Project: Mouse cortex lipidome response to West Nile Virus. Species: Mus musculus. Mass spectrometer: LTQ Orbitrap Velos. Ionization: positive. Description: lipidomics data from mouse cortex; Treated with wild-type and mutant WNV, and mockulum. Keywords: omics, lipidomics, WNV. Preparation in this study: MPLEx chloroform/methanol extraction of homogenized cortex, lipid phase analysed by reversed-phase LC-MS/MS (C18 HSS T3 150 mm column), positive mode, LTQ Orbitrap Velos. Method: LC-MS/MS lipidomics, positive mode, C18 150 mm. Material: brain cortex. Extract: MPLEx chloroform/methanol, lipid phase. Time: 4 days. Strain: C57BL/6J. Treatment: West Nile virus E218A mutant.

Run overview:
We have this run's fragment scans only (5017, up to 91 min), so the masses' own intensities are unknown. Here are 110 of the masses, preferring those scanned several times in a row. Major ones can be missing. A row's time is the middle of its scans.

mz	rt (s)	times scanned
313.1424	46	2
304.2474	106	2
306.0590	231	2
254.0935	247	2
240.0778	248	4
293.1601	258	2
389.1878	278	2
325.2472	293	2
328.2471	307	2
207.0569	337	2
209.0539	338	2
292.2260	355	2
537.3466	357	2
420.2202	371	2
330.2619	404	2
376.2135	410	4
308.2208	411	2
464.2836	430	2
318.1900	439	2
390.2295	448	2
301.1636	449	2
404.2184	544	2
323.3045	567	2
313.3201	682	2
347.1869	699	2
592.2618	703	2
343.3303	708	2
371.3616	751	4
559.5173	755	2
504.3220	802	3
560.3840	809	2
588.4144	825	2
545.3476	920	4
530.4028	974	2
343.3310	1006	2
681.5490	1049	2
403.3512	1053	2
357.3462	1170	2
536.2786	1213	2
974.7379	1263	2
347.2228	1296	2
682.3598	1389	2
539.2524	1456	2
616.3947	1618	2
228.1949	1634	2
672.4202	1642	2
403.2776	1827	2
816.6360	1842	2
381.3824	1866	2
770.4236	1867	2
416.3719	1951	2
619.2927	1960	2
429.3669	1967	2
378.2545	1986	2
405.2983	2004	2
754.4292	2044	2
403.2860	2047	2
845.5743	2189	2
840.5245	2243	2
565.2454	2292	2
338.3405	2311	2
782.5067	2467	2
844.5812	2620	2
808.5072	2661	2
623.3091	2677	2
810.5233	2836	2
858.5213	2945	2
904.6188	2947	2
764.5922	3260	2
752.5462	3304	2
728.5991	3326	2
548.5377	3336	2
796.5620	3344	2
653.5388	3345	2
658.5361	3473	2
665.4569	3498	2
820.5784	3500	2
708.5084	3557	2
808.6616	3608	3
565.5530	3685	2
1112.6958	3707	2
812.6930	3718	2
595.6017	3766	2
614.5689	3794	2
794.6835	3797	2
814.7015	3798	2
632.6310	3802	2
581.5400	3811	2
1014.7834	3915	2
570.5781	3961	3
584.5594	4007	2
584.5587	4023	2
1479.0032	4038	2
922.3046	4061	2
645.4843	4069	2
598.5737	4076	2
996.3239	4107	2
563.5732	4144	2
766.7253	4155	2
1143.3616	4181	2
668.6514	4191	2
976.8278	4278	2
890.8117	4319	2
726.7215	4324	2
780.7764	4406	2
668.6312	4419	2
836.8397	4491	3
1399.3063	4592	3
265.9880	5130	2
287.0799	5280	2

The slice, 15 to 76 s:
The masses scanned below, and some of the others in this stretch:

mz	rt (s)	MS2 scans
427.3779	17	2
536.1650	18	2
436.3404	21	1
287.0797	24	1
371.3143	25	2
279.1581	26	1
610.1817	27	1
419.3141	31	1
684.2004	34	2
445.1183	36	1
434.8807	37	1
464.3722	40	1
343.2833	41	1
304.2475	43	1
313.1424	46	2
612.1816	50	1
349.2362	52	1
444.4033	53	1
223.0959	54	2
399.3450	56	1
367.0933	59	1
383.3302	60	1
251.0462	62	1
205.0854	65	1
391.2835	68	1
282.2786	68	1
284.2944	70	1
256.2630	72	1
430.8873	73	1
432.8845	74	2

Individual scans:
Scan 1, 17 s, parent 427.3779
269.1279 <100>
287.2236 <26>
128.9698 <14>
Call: Composition C26H51O4+; not identified further. This scan alone may not settle the call. Some main peaks are unassigned, so the spectrum may be mixed.

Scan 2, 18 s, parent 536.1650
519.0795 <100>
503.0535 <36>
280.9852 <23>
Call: Reads as siloxane background ion. This scan alone may not settle the call. Confidence 0.93.

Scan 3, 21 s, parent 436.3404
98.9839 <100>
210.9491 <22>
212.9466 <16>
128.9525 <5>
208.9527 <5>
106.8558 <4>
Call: Ion formula probably C26H46NO4+. This scan alone may not settle the call. Some main peaks are unassigned, so the spectrum may be mixed.

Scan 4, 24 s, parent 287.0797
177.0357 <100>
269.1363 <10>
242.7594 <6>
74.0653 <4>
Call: Ion formula probably C10H15N4O4S+. This scan alone may not settle the call. Confidence 0.69.

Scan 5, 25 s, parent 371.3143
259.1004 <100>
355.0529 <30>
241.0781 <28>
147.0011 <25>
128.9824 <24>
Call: Composition C22H43O4+; not identified further. This scan alone may not settle the call. Some main peaks are unassigned, so the spectrum may be mixed.

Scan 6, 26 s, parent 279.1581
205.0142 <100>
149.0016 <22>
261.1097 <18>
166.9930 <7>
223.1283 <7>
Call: Composition C16H23O4+; not identified further. This scan alone may not settle the call. Some main peaks are unassigned, so the spectrum may be mixed.

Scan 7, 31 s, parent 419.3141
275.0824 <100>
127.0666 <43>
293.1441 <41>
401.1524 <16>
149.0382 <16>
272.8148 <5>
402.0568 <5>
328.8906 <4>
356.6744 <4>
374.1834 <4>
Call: Ion formula probably C26H43O4+. This scan alone may not settle the call. Some main peaks are unassigned, so the spectrum may be mixed.

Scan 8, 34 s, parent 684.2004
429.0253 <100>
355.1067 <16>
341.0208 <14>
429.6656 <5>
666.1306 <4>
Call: Reads as siloxane background ion. This scan alone may not settle the call. Confidence 0.93.

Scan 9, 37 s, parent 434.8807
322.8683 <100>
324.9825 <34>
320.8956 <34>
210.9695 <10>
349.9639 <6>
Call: Reads as inorganic or metal-containing ion. Confidence 0.65.

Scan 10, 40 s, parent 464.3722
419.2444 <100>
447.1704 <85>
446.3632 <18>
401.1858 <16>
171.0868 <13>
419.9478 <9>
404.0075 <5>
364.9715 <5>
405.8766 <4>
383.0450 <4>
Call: Ion formula probably C28H50NO4+. Some main peaks are unassigned, so the spectrum may be mixed.

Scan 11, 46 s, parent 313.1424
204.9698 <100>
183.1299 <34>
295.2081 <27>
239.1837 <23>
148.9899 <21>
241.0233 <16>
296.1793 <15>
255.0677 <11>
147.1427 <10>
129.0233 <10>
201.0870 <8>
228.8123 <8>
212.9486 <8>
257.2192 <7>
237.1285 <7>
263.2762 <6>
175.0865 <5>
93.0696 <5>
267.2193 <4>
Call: Ion formula probably C19H21O4+. This scan alone may not settle the call. Some main peaks are unassigned, so the spectrum may be mixed.

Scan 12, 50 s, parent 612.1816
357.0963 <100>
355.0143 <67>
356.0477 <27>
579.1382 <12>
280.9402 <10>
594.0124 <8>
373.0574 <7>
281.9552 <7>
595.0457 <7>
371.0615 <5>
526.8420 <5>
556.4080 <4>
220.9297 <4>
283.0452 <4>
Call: Reads as siloxane background ion. This scan alone may not settle the call. Confidence 0.86.

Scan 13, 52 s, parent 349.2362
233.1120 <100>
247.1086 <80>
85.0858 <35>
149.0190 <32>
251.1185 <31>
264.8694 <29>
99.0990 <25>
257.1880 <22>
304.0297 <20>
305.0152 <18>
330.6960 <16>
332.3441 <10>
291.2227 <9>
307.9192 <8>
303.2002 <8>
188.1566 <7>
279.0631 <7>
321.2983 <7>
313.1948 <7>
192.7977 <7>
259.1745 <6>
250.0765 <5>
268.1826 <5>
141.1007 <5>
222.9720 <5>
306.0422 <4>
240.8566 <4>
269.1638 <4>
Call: Ion formula probably C21H33O4+. This scan alone may not settle the call. Some main peaks are unassigned, so the spectrum may be mixed.

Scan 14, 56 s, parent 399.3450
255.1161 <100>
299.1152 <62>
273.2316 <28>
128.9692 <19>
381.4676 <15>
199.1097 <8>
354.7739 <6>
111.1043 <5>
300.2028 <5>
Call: Composition C24H47O4+; not identified further. This scan alone may not settle the call. Some main peaks are unassigned, so the spectrum may be mixed.

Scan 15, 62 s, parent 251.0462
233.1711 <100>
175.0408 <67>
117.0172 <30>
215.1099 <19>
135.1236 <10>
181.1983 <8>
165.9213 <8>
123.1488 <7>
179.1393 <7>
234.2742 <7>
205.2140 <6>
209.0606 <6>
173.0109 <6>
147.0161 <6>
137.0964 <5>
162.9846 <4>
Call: Reads as inorganic or metal-containing ion. This scan alone may not settle the call. Confidence 0.78.

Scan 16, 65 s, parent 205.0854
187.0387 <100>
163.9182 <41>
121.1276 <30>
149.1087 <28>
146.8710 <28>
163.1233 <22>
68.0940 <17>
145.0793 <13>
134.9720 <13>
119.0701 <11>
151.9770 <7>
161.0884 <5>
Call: Reads as inorganic or metal-containing ion. This scan alone may not settle the call. Confidence 0.78.

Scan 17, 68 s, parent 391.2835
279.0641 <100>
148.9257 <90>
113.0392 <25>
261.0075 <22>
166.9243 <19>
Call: Ion formula probably C24H39O4+. This scan alone may not settle the call. Some main peaks are unassigned, so the spectrum may be mixed.

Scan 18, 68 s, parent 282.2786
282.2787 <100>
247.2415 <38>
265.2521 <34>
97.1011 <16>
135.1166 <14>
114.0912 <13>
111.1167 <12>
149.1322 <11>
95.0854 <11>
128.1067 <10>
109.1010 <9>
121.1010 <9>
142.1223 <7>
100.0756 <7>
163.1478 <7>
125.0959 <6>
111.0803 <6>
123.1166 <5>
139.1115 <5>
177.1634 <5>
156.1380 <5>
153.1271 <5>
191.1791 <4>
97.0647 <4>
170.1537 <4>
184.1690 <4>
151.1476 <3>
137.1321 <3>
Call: Tentatively the lipid FA 18:1 amide (C18H35NO, [M+H]+). Confidence 0.50.

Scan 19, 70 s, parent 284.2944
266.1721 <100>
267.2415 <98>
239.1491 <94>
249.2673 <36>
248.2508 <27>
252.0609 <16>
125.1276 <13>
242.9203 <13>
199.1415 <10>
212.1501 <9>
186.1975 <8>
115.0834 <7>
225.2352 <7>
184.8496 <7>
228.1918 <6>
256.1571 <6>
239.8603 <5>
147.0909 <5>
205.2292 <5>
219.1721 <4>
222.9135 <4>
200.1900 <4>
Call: Ion formula probably C18H38NO+. This scan alone may not settle the call. Some main peaks are unassigned, so the spectrum may be mixed.

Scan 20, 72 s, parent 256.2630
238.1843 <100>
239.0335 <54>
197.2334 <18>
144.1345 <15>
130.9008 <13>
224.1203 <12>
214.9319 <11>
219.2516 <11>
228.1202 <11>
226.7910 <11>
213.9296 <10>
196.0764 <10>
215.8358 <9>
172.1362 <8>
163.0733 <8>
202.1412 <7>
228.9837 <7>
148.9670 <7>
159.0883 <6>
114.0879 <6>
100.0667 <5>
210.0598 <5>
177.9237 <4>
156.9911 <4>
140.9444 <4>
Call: Ion formula probably C16H34NO+. This scan alone may not settle the call. Some main peaks are unassigned, so the spectrum may be mixed.

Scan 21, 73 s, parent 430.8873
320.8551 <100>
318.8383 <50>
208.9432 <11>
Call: Reads as inorganic or metal-containing ion. This scan alone may not settle the call. Confidence 0.78.

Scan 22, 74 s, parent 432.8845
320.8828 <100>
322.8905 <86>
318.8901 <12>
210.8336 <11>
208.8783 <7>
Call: Reads as inorganic or metal-containing ion. Confidence 0.65.

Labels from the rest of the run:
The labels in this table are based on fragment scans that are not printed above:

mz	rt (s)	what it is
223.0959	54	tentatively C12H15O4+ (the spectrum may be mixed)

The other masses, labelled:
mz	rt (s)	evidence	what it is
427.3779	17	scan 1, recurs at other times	probably C26H51O4+ (the spectrum may be mixed) (perhaps background, or a peak's tail)
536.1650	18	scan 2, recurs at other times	probably a siloxane background ion (perhaps background, or a peak's tail)
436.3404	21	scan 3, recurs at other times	tentatively C26H46NO4+ (the spectrum may be mixed) (perhaps background, or a peak's tail)
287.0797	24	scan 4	tentatively C10H15N4O4S+
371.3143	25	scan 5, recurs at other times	probably C22H43O4+ (the spectrum may be mixed) (perhaps background, or a peak's tail)
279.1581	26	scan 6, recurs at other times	probably C16H23O4+ (the spectrum may be mixed) (perhaps background, or a peak's tail)
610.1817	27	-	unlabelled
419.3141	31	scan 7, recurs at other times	tentatively C26H43O4+ (the spectrum may be mixed) (perhaps background, or a peak's tail)
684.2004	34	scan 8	probably a siloxane background ion
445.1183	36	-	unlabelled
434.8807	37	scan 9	probably an inorganic or metal-containing ion
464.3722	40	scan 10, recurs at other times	tentatively C28H50NO4+ (the spectrum may be mixed) (perhaps background, or a peak's tail)
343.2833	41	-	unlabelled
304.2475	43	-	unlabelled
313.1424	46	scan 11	tentatively C19H21O4+ (the spectrum may be mixed)
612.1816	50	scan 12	probably a siloxane background ion
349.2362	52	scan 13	tentatively C21H33O4+ (the spectrum may be mixed)
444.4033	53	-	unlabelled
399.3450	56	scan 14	probably C24H47O4+ (the spectrum may be mixed)
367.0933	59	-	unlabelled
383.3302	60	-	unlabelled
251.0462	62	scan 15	probably an inorganic or metal-containing ion
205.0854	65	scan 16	probably an inorganic or metal-containing ion
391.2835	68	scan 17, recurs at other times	tentatively C24H39O4+ (the spectrum may be mixed) (perhaps background, or a peak's tail)
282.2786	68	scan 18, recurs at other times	tentatively FA 18:1 amide, C18H35NO [M+H]+, usually a lab contaminant (perhaps background, or a peak's tail)
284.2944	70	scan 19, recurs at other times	tentatively C18H38NO+ (the spectrum may be mixed) (perhaps background, or a peak's tail)
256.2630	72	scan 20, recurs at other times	tentatively C16H34NO+ (the spectrum may be mixed) (perhaps background, or a peak's tail)
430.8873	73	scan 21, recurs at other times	probably an inorganic or metal-containing ion (perhaps background, or a peak's tail)
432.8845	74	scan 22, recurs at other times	probably an inorganic or metal-containing ion (perhaps background, or a peak's tail)